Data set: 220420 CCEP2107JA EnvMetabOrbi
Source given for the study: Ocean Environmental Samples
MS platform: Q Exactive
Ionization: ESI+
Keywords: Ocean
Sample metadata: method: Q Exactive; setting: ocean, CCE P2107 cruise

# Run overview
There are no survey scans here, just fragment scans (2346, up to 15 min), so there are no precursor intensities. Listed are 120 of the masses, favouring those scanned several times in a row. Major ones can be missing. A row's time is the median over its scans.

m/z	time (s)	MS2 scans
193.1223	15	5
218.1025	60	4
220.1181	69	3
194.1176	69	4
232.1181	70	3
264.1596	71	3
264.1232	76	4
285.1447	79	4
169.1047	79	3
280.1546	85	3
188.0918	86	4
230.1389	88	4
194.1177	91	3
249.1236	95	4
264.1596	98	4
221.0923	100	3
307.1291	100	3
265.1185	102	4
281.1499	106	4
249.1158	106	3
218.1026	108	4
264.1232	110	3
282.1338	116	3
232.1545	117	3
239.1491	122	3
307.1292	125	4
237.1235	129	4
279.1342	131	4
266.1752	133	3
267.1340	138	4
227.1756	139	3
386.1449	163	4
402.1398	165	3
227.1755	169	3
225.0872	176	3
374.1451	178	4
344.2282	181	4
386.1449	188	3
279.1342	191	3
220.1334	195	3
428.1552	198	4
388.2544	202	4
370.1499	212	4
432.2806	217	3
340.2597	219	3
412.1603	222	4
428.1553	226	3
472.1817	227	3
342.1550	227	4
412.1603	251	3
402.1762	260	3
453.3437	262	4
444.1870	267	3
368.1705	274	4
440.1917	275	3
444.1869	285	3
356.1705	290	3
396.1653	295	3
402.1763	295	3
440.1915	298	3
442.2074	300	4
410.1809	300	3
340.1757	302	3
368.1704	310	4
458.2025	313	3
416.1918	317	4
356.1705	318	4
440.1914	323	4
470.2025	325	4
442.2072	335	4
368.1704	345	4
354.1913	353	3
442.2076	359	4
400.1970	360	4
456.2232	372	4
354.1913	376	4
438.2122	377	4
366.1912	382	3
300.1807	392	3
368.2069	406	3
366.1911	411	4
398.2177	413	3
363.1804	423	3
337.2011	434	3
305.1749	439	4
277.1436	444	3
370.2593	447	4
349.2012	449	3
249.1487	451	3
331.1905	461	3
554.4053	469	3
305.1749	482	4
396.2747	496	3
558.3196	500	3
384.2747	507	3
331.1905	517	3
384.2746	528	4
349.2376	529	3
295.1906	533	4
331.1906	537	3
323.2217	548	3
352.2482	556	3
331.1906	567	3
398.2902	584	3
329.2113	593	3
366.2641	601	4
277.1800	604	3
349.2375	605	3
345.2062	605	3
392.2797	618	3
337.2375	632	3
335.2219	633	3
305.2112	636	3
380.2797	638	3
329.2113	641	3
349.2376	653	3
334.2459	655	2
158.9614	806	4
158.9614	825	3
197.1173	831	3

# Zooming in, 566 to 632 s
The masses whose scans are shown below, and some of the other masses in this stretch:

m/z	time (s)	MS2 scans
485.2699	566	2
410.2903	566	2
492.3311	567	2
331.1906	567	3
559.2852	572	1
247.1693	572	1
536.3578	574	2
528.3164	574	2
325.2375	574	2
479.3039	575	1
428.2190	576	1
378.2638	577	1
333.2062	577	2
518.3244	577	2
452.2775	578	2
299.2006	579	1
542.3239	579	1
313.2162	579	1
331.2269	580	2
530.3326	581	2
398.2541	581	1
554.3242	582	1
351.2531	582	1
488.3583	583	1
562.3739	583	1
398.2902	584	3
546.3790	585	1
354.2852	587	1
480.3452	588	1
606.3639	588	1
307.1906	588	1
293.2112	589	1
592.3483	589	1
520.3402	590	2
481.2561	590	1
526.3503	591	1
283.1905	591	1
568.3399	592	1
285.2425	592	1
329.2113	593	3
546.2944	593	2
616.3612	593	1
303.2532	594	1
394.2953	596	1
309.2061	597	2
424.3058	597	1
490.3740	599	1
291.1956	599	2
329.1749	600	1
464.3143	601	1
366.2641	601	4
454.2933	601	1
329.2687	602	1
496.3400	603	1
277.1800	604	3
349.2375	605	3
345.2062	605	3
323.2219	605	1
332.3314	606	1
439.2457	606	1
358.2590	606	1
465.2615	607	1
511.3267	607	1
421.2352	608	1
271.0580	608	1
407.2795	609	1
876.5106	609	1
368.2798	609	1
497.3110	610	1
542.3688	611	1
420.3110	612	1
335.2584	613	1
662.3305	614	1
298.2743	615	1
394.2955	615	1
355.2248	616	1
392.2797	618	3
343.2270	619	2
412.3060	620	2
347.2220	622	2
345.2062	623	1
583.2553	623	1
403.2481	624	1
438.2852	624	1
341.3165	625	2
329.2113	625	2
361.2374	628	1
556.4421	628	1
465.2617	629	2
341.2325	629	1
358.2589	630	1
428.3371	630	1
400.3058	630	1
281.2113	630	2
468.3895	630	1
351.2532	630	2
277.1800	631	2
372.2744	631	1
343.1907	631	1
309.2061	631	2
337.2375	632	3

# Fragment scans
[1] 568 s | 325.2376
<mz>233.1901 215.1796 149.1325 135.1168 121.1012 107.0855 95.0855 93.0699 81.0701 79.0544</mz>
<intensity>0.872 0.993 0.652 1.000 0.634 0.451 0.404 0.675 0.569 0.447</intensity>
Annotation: Composition C19H33O4+; not identified further. Confidence 1.00.
Fragment ions: 233.1901: C16H25O+ loss of C3H8O3 | 215.1796: C16H23+ | 149.1325: C11H17+ | 135.1168: C10H15+ | 107.0855: C8H11+ | 95.0855: C7H11+ | 93.0699: C7H9+ | 81.0701: C6H9+ | 79.0544: C6H7+

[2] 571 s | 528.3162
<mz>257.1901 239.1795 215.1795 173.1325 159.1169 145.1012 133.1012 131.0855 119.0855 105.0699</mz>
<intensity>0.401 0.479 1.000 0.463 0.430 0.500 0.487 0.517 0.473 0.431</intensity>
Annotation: Best ion formula, uncertain: C27H46NO9+. Confidence 0.60.
Fragment ions: 257.1901: C18H25O+ | 239.1795: C18H23+ | 215.1795: C16H23+ | 173.1325: C13H17+ | 159.1169: C12H15+ | 119.0855: C9H11+ | 105.0699: C8H9+

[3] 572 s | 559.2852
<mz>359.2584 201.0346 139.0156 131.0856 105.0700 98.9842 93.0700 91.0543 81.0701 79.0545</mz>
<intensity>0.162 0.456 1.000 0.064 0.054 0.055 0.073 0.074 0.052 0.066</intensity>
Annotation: Best ion formula, uncertain: C28H48O7PS+. Confidence 0.85.
Fragment ions: 359.2584: C23H35O3+ | 139.0156: C3H8O4P+ | 105.0700: C8H9+ | 98.9842: H4O4P+ | 93.0700: C7H9+ | 91.0543: C7H7+ | 81.0701: C6H9+ | 79.0545: C6H7+

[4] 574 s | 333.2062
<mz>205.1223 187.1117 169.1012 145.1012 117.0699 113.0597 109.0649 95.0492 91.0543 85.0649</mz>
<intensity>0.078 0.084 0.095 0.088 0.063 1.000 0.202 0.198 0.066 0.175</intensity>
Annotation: C20H29O4+; most likely C20H28O4 as [M+H]+. No structure assigned. Confidence 0.75.
Fragment ions: 205.1223: C13H17O2+ | 187.1117: C13H15O+ | 169.1012: C13H13+ | 117.0699: C9H9+ | 113.0597: C6H9O2+ | 109.0649: C7H9O+ | 95.0492: C6H7O+ | 91.0543: C7H7+ | 85.0649: C5H9O+

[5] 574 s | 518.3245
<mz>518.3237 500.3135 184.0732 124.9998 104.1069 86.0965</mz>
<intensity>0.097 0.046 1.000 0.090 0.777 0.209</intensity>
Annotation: Level 3: LPC 18:3 | C26H48NO7P | [M+H]+.
Fragment ions: 518.3237: C26H49NO7P+ (precursor) | 500.3135: C26H47NO6P+ loss of H2O | 184.0732: C5H15NO4P+ | 124.9998: C2H6O4P+ | 104.1069: C5H14NO+ | 86.0965: C5H12N+

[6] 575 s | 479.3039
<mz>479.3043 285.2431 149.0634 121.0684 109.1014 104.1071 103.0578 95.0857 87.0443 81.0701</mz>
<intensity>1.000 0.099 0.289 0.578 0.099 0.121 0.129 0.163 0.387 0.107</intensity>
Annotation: Small ions: 109.1014 C8H13+, 104.1071 C5H14NO+, 95.0857 C7H11+, 87.0443 C4H7O2+, 81.0701 C6H9+. Possible markers: 104.1071 (choline). No confident formula. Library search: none.

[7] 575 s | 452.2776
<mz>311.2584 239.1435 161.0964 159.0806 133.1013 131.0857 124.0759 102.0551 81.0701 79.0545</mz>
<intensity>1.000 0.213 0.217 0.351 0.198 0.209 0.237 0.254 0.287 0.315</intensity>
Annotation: [M+H]+ of LPE 16:1, C21H42NO7P (rule-based lipid annotation).
Fragment ions: 311.2584: C19H35O3+ | 239.1435: C17H19O+ | 161.0964: C11H13O+ | 159.0806: C11H11O+ | 124.0759: C7H10NO+ | 102.0551: C4H8NO2+ | 81.0701: C6H9+ | 79.0545: C6H7+

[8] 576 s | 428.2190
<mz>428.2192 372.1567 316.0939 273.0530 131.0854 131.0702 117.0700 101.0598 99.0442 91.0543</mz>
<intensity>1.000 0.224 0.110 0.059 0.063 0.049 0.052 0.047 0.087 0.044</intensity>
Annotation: Reads as metal adduct ion. Confidence 0.66.

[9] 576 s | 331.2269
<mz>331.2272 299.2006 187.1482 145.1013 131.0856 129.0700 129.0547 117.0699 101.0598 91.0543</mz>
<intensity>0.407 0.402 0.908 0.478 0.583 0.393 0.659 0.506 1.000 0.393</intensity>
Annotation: Composition C21H31O3+; not identified further. Confidence 1.00.
Fragment ions: 331.2272: C21H31O3+ (precursor) | 299.2006: C20H27O2+ loss of CH4O | 187.1482: C14H19+ | 129.0700: C10H9+ | 129.0547: C6H9O3+ | 117.0699: C9H9+ | 101.0598: C5H9O2+ | 91.0543: C7H7+

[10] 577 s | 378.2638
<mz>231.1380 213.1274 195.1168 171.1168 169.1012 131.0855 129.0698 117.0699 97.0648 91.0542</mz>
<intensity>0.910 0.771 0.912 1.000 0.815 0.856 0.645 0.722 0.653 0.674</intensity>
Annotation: C22H36NO4+; most likely C22H32O4 as [M+NH4]+. No structure assigned. Confidence 0.85.
Fragment ions: 231.1380: C15H19O2+ | 195.1168: C15H15+ | 171.1168: C13H15+ | 169.1012: C13H13+ | 129.0698: C10H9+ | 117.0699: C9H9+ | 97.0648: C6H9O+ | 91.0542: C7H7+
Ranked candidates for C22H32O4 [M+NH4]+: Iloprost, CC#CCC(C)C(O)C=CC1C(O)CC2CC(=CCCCC(=O)O)CC21 0.44 | none of these 0.56

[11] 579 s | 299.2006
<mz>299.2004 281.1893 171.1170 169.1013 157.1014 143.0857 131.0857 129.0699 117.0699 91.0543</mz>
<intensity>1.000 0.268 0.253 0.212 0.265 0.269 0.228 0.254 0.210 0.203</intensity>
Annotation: Composition C20H27O2+; not identified further. Confidence 1.00.
Fragment ions: 299.2004: C20H27O2+ (precursor) | 281.1893: C20H25O+ loss of H2O | 171.1170: C13H15+ | 169.1013: C13H13+ | 157.1014: C12H13+ | 143.0857: C11H11+ | 129.0699: C10H9+ | 117.0699: C9H9+ | 91.0543: C7H7+

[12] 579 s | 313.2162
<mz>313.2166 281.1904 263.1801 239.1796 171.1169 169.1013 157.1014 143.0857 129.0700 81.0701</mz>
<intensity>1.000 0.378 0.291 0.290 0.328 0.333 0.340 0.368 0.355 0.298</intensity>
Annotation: Composition C21H29O2+; not identified further. Confidence 1.00.
Fragment ions: 313.2166: C21H29O2+ (precursor) | 281.1904: C20H25O+ loss of CH4O | 263.1801: C20H23+ | 239.1796: C18H23+ loss of C3H6O2 | 171.1169: C13H15+ | 169.1013: C13H13+ | 157.1014: C12H13+ | 143.0857: C11H11+ | 129.0700: C10H9+ | 81.0701: C6H9+

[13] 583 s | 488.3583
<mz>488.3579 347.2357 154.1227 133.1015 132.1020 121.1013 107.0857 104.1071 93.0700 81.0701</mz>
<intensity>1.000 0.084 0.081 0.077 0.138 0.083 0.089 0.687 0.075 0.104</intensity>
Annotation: Tentative formulas, best first: C26H50NO7+, score 0.82. Assuming C26H50NO7+: assigned ions: 154.1227 C9H16NO+, 107.0857 C8H11+, 93.0700 C7H9+, 81.0701 C6H9+. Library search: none.

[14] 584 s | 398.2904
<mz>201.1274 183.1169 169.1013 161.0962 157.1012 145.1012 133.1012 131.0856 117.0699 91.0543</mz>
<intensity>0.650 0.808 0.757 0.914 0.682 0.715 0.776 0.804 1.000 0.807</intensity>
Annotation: Composition C22H40NO5+; not identified further. Confidence 1.00.
Fragment ions: 201.1274: C14H17O+ | 183.1169: C14H15+ | 169.1013: C13H13+ | 161.0962: C11H13O+ | 157.1012: C12H13+ | 117.0699: C9H9+ | 91.0543: C7H7+

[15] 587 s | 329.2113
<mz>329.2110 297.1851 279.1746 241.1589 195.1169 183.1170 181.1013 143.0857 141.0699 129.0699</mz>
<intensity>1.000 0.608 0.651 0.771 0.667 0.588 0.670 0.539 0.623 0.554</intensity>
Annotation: Composition C21H29O3+; not identified further. Confidence 1.00.
Fragment ions: 329.2110: C21H29O3+ (precursor) | 297.1851: C20H25O2+ loss of CH4O | 279.1746: C20H23O+ | 241.1589: C17H21O+ loss of C4H8O2 | 195.1169: C15H15+ | 183.1170: C14H15+ | 181.1013: C14H13+ | 143.0857: C11H11+ | 141.0699: C11H9+ | 129.0699: C10H9+

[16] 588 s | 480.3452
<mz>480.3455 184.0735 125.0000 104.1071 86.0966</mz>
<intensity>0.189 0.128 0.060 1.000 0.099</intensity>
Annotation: Composition C24H51NO6P+; not identified further. Confidence 1.00. Likely class: Glycerophospholipids.
Fragment ions: 480.3455: C24H51NO6P+ (precursor) | 184.0735: C5H15NO4P+ | 125.0000: C2H6O4P+ | 104.1071: C5H14NO+ | 86.0966: C5H12N+

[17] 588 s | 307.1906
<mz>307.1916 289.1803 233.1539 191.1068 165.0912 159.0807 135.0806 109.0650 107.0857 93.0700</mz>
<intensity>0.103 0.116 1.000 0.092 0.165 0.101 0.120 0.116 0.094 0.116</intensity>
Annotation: Composition C18H27O4+; not identified further. Confidence 1.00.
Fragment ions: 307.1916: C18H27O4+ (precursor) | 289.1803: C18H25O3+ loss of H2O | 233.1539: C15H21O2+ loss of C3H6O2 | 191.1068: C12H15O2+ | 165.0912: C10H13O2+ | 159.0807: C11H11O+ | 109.0650: C7H9O+ | 107.0857: C8H11+ | 93.0700: C7H9+

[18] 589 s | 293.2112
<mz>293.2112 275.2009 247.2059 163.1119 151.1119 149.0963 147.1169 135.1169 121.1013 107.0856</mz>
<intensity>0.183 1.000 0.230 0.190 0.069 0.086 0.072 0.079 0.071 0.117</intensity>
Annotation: Composition C18H29O3+; not identified further. Confidence 1.00.
Fragment ions: 293.2112: C18H29O3+ (precursor) | 275.2009: C18H27O2+ loss of H2O | 247.2059: C17H27O+ loss of CH2O2 | 163.1119: C11H15O+ | 151.1119: C10H15O+ | 149.0963: C10H13O+ | 147.1169: C11H15+ | 135.1169: C10H15+ | 107.0856: C8H11+

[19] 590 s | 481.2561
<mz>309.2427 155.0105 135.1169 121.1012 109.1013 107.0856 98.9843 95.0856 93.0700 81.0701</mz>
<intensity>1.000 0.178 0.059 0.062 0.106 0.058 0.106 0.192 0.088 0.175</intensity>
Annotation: [M+H]+ of LPG 16:2, C22H41O9P. Confidence 0.91.
Fragment ions: 309.2427: C19H33O3+ | 155.0105: C3H8O5P+ | 135.1169: C10H15+ | 109.1013: C8H13+ | 107.0856: C8H11+ | 98.9843: H4O4P+ | 95.0856: C7H11+ | 93.0700: C7H9+ | 81.0701: C6H9+

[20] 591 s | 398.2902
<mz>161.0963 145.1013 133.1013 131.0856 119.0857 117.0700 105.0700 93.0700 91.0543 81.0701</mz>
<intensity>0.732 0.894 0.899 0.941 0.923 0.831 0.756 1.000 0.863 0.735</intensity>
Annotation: Composition C22H40NO5+; not identified further. Confidence 1.00.
Fragment ions: 161.0963: C11H13O+ | 119.0857: C9H11+ | 117.0700: C9H9+ | 105.0700: C8H9+ | 93.0700: C7H9+ | 91.0543: C7H7+ | 81.0701: C6H9+

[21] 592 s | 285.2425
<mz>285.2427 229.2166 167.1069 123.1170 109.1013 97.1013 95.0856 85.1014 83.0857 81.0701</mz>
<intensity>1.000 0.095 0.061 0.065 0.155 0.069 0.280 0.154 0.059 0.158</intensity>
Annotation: Composition C17H33O3+; not identified further. Confidence 1.00.
Fragment ions: 285.2427: C17H33O3+ (precursor) | 229.2166: C14H29O2+ loss of C3H4O | 123.1170: C9H15+ | 109.1013: C8H13+ | 97.1013: C7H13+ | 95.0856: C7H11+ | 85.1014: C6H13+ | 83.0857: C6H11+ | 81.0701: C6H9+

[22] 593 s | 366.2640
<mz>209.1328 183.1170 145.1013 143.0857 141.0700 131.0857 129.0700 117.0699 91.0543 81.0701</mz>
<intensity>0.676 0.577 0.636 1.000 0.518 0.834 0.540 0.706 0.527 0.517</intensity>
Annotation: Composition C21H36NO4+; not identified further. Confidence 1.00.
Fragment ions: 183.1170: C14H15+ | 143.0857: C11H11+ | 141.0700: C11H9+ | 129.0700: C10H9+ | 117.0699: C9H9+ | 91.0543: C7H7+ | 81.0701: C6H9+

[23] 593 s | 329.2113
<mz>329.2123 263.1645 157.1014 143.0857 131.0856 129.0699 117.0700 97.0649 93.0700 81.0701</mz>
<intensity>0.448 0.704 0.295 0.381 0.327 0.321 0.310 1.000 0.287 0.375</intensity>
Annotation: Level 3: related to the [M+H]+ ion of dydrogesterone, CC(=O)C1CCC2C3C=CC4=CC(=O)CCC4(C)C3CCC12C, with +O (+15.9949 Da). 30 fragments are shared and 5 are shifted. Ion C21H29O3+, neutral C21H28O3. The scaffold is a hypothesis.
Fragment ions: 329.2123: C21H29O3+ (precursor) | 157.1014: C12H13+ | 143.0857: C11H11+ | 129.0699: C10H9+ | 117.0700: C9H9+ | 97.0649: C6H9O+ | 93.0700: C7H9+ | 81.0701: C6H9+

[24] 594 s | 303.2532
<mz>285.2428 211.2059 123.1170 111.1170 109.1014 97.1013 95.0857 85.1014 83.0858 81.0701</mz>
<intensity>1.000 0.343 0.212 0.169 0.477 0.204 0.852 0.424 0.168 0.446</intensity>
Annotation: A weak lead: MG 14:0, C17H34O4, [M+H]+. Confidence 0.63.
Fragment ions: 285.2428: C17H33O3+ loss of H2O | 211.2059: C14H27O+ loss of C3H8O3 | 123.1170: C9H15+ | 111.1170: C8H15+ | 109.1014: C8H13+ | 97.1013: C7H13+ | 95.0857: C7H11+ | 85.1014: C6H13+ | 83.0858: C6H11+ | 81.0701: C6H9+

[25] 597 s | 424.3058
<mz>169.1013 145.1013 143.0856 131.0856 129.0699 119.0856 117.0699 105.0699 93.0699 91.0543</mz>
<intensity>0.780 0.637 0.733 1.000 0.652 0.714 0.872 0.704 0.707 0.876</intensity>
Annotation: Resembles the [M+NH4]+ spectrum of cholic acid (CC(CCC(=O)O)C1CCC2C3C(O)CC4CC(O)CCC4(C)C3CC(O)C12C, m/z 426.3214); the precursor differs by -H2. 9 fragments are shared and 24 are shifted. So [M+NH4]+ of C24H38O5. Treat the relationship as a lead only.
Fragment ions: 169.1013: C13H13+ | 143.0856: C11H11+ | 129.0699: C10H9+ | 119.0856: C9H11+ | 117.0699: C9H9+ | 105.0699: C8H9+ | 93.0699: C7H9+ | 91.0543: C7H7+

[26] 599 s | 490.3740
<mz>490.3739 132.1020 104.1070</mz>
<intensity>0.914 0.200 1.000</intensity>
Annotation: Composition C26H52NO7+; not identified further. Confidence 0.99.
Fragment ions: 490.3739: C26H52NO7+ (precursor) | 132.1020: C6H14NO2+ | 104.1070: C5H14NO+

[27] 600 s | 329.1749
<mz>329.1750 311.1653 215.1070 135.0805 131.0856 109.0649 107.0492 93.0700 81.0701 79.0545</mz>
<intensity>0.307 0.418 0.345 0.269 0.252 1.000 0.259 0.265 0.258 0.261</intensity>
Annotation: C20H25O4+; most likely C20H24O4 as [M+H]+. No structure assigned. Confidence 0.71.
Fragment ions: 329.1750: C20H25O4+ (precursor) | 311.1653: C20H23O3+ loss of H2O | 215.1070: C14H15O2+ | 109.0649: C7H9O+ | 107.0492: C7H7O+ | 93.0700: C7H9+ | 81.0701: C6H9+ | 79.0545: C6H7+
Ranked candidates for C20H24O4 [M+H]+: Crocetin, CC(C=CC=C(C)C(=O)O)=CC=CC=C(C)C=CC=C(C)C(=O)O 0.24 | none of these 0.76

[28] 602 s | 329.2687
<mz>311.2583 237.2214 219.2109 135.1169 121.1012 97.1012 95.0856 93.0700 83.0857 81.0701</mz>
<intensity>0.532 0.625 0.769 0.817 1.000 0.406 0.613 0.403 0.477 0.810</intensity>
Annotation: Composition C19H37O4+; not identified further. Confidence 1.00. Likely class: Glycerolipids.
Fragment ions: 311.2583: C19H35O3+ loss of H2O | 237.2214: C16H29O+ loss of C3H8O3 | 219.2109: C16H27+ | 135.1169: C10H15+ | 97.1012: C7H13+ | 95.0856: C7H11+ | 93.0700: C7H9+ | 83.0857: C6H11+ | 81.0701: C6H9+

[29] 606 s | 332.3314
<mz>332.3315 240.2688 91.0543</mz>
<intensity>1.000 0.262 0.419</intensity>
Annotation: Composition C23H42N+; not identified further. Confidence 1.00. Likely class: Benzene and substituted derivatives.
Fragment ions: 332.3315: C23H42N+ (precursor) | 240.2688: C16H34N+ loss of C7H8 | 91.0543: C7H7+

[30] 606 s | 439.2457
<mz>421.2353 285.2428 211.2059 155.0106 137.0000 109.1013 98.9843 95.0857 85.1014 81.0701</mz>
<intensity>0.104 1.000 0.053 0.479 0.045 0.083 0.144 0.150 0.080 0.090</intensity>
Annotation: Composition C20H40O8P+; not identified further. Confidence 0.97. Likely class: Glycerophospholipids.
Fragment ions: 421.2353: C20H38O7P+ loss of H2O | 285.2428: C17H33O3+ | 211.2059: C14H27O+ | 155.0106: C3H8O5P+ | 137.0000: C3H6O4P+ | 109.1013: C8H13+ | 98.9843: H4O4P+ | 95.0857: C7H11+ | 85.1014: C6H13+ | 81.0701: C6H9+

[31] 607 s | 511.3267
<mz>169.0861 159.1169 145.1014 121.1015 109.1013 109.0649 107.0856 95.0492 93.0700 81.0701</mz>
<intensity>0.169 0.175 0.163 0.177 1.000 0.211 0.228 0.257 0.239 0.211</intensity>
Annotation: Composition C28H47O8+; not identified further. Confidence 0.99.
Fragment ions: 169.0861: C9H13O3+ | 159.1169: C12H15+ | 109.1013: C8H13+ | 109.0649: C7H9O+ | 107.0856: C8H11+ | 95.0492: C6H7O+ | 93.0700: C7H9+ | 81.0701: C6H9+

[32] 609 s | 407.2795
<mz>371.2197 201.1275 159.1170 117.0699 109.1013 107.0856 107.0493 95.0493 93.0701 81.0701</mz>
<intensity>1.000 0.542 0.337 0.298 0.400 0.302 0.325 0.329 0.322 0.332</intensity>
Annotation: C24H39O5+; most likely C24H38O5 as [M+H]+. No structure assigned. Confidence 0.84.
Fragment ions: 201.1275: C14H17O+ | 159.1170: C12H15+ | 117.0699: C9H9+ | 109.1013: C8H13+ | 107.0856: C8H11+ | 107.0493: C7H7O+ | 95.0493: C6H7O+ | 93.0701: C7H9+ | 81.0701: C6H9+

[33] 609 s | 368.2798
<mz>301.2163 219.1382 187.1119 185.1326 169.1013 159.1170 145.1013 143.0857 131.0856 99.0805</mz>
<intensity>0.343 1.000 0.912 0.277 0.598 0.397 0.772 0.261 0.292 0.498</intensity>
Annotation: Composition C21H38NO4+; not identified further. Another ion of the same compound would help confirm this. Confidence 0.92.
Fragment ions: 301.2163: C20H29O2+ | 187.1119: C13H15O+ | 185.1326: C14H17+ | 169.1013: C13H13+ | 159.1170: C12H15+ | 143.0857: C11H11+ | 99.0805: C6H11O+

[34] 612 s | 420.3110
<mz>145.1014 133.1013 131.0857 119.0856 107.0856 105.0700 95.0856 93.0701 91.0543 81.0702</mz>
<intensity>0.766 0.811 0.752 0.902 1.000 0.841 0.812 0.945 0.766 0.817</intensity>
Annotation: C25H42NO4+; most likely C25H38O4 as [M+NH4]+. No structure assigned. Confidence 0.97.
Fragment ions: 119.0856: C9H11+ | 107.0856: C8H11+ | 105.0700: C8H9+ | 95.0856: C7H11+ | 93.0701: C7H9+ | 91.0543: C7H7+ | 81.0702: C6H9+
Ranked candidates for C25H38O4 [M+NH4]+: terpestacin, CC1=CCC2(C)C(=O)C(O)=C(C(C)CO)C2CC=C(C)C(O)CCC(C)=CCC1 0.26 | fusarielin A, CC=C(C)C1C(C=CC=C(C)C(O)C(C)CO)C2CC3OC3(C)CC2C2OC21C 0.03 | 1,13,20-trihydroxypentacosa-7,10,14,16,18,22-hexaen-4-one, CCC=CCC(O)C=CC=CC=CC(O)CC=CCC=CCCC(=O)CCCO 0.03 | none of these 0.68

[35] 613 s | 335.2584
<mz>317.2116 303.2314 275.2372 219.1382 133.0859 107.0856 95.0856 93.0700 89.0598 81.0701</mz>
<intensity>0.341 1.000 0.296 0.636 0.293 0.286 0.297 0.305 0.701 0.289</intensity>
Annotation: Composition C21H35O3+; not identified further. Confidence 1.00.
Fragment ions: 303.2314: C20H31O2+ loss of CH4O | 275.2372: C19H31O+ loss of C2H4O2 | 219.1382: C14H19O2+ | 107.0856: C8H11+ | 95.0856: C7H11+ | 93.0700: C7H9+ | 81.0701: C6H9+

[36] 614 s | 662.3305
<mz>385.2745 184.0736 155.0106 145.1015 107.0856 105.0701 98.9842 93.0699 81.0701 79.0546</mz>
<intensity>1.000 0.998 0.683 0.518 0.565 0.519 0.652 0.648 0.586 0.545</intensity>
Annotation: Composition C31H53NO12P+; not identified further. Confidence 0.99. Likely class: Glycerophospholipids.
Fragment ions: 385.2745: C25H37O3+ | 184.0736: C5H15NO4P+ | 155.0106: C3H8O5P+ | 107.0856: C8H11+ | 105.0701: C8H9+ | 98.9842: H4O4P+ | 93.0699: C7H9+ | 81.0701: C6H9+ | 79.0546: C6H7+

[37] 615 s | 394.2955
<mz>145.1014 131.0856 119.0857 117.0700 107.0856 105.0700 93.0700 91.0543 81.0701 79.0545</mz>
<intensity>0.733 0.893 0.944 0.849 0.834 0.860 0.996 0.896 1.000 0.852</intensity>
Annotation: Composition C23H40NO4+; not identified further. Confidence 1.00.
Fragment ions: 119.0857: C9H11+ | 117.0700: C9H9+ | 107.0856: C8H11+ | 105.0700: C8H9+ | 93.0700: C7H9+ | 91.0543: C7H7+ | 81.0701: C6H9+ | 79.0545: C6H7+

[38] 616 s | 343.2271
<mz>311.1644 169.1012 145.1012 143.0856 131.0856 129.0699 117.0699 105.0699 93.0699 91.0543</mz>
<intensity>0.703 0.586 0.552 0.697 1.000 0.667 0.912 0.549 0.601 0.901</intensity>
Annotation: Composition C22H31O3+; not identified further. Confidence 1.00.
Fragment ions: 169.1012: C13H13+ | 143.0856: C11H11+ | 129.0699: C10H9+ | 117.0699: C9H9+ | 105.0699: C8H9+ | 93.0699: C7H9+ | 91.0543: C7H7+

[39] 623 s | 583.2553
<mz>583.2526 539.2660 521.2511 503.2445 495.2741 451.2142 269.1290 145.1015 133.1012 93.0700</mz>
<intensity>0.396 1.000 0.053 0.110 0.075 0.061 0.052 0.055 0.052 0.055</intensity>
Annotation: Best ion formula, uncertain: C33H35N4O6+. Confidence 0.65.
Fragment ions: 583.2526: C33H35N4O6+ (precursor) | 539.2660: C32H35N4O4+ loss of CO2 | 451.2142: C28H27N4O2+ | 269.1290: C16H17N2O2+ | 93.0700: C7H9+

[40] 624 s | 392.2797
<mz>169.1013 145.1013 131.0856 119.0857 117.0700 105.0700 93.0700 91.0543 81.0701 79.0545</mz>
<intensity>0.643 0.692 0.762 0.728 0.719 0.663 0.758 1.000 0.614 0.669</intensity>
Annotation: C23H38NO4+; most likely C23H34O4 as [M+NH4]+. No structure assigned. Confidence 0.95.
Fragment ions: 169.1013: C13H13+ | 119.0857: C9H11+ | 117.0700: C9H9+ | 105.0700: C8H9+ | 93.0700: C7H9+ | 91.0543: C7H7+ | 81.0701: C6H9+ | 79.0545: C6H7+

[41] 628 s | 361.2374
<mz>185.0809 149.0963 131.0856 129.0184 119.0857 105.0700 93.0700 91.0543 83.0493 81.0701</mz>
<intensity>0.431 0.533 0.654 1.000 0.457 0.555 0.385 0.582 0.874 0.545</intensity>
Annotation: Level 3: related to the [M+H]+ ion of Canrenoic acid, CC12CCC(=O)C=C1C=CC1C2CCC2(C)C1CCC2(O)CCC(=O)O, with +H2 (+2.0157 Da). (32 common, 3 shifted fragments) Ion C22H33O4+, neutral C22H32O4. The scaffold is a hypothesis.
Fragment ions: 149.0963: C10H13O+ | 119.0857: C9H11+ | 105.0700: C8H9+ | 93.0700: C7H9+ | 91.0543: C7H7+ | 83.0493: C5H7O+ | 81.0701: C6H9+

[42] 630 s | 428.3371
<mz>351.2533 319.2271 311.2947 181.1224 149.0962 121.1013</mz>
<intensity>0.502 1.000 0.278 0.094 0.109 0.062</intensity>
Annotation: Tentative formulas, best first: C24H46NO5+, score 0.65. Assuming C24H46NO5+: assigned ions: 351.2533 C21H35O4+, 311.2947 C20H39O2+, 181.1224 C11H17O2+, 149.0962 C10H13O+. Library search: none.

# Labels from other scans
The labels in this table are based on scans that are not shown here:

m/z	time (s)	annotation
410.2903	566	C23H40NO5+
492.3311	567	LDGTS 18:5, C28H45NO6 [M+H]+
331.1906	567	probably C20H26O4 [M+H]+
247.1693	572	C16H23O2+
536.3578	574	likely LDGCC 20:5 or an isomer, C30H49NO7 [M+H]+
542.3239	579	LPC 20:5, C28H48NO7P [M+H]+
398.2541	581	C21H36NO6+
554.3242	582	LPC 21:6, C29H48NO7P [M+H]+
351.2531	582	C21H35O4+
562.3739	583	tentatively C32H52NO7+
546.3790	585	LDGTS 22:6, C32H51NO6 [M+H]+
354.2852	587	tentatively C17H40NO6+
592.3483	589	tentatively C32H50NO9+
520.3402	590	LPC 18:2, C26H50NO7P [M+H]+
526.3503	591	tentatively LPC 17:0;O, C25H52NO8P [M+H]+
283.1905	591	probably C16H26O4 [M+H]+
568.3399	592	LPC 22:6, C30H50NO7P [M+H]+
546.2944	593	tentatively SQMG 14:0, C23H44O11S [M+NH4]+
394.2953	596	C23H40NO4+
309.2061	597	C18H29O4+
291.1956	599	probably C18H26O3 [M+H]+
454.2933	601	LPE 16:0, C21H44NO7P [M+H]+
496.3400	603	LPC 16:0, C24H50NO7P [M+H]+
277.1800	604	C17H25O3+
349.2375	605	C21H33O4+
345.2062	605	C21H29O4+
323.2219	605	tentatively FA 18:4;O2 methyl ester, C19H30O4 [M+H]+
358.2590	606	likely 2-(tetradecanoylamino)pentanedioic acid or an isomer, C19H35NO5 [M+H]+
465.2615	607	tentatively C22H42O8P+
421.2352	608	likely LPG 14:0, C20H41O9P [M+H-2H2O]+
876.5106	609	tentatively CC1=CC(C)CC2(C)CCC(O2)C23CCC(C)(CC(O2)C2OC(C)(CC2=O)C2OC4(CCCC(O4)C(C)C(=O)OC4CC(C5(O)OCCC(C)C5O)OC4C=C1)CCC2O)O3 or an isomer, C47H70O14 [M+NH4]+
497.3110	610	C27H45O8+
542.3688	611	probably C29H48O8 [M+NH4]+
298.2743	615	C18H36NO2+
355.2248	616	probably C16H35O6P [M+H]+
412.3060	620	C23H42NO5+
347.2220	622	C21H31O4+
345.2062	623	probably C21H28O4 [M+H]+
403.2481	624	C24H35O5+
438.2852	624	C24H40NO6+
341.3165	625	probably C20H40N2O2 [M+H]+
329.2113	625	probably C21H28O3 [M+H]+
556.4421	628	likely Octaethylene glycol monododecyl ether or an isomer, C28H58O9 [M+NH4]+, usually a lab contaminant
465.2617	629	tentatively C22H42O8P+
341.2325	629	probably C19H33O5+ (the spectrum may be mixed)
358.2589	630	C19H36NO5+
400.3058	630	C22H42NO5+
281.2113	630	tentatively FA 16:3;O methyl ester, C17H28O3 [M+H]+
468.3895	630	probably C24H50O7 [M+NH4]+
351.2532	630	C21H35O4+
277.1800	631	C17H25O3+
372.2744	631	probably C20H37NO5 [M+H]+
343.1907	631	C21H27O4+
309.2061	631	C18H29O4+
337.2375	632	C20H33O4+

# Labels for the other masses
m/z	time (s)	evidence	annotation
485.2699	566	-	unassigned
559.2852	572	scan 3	tentatively C28H48O7PS+
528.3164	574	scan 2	tentatively C27H46NO9+
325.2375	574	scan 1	C19H33O4+
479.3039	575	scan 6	unassigned
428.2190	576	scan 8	probably a metal adduct ion
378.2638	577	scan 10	probably C22H32O4 [M+NH4]+
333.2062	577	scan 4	probably C20H28O4 [M+H]+
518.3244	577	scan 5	LPC 18:3, C26H48NO7P [M+H]+
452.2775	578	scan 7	LPE 16:1, C21H42NO7P [M+H]+
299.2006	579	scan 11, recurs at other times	C20H27O2+ (perhaps background, or a peak's tail)
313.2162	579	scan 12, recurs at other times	C21H29O2+ (perhaps background, or a peak's tail)
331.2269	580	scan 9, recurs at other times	C21H31O3+ (perhaps background, or a peak's tail)
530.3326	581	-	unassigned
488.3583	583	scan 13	unassigned
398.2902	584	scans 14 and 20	C22H40NO5+
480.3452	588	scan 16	C24H51NO6P+
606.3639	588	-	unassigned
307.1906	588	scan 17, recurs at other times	C18H27O4+ (perhaps background, or a peak's tail)
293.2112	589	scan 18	C18H29O3+
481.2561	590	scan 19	LPG 16:2, C22H41O9P [M+H]+
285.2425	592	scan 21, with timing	probably [M+H-H2O]+ of the molecule that gives 303.2532 (tentatively MG 14:0)
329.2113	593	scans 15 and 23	probably C21H28O3 [M+H]+
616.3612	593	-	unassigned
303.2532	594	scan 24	tentatively MG 14:0, C17H34O4 [M+H]+
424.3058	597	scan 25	probably C24H38O5 [M+NH4]+
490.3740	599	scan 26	C26H52NO7+
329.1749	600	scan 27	probably C20H24O4 [M+H]+
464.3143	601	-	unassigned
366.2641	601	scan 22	C21H36NO4+
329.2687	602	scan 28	C19H37O4+
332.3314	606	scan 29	C23H42N+
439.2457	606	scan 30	C20H40O8P+
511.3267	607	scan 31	C28H47O8+
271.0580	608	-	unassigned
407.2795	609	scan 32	probably C24H38O5 [M+H]+
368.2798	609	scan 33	probably C21H38NO4+
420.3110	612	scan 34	probably C25H38O4 [M+NH4]+
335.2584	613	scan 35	C21H35O3+
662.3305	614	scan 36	C31H53NO12P+
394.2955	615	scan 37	C23H40NO4+
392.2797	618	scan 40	probably C23H34O4 [M+NH4]+
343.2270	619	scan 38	C22H31O3+
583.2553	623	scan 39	tentatively C33H35N4O6+
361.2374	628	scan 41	probably C22H32O4 [M+H]+
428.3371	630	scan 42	unassigned

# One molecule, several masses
- At 594 s, 2 masses probably come from one molecule, tentatively MG 14:0 (C17H34O4): 303.2532 [M+H]+ and 285.2425 [M+H-H2O]+.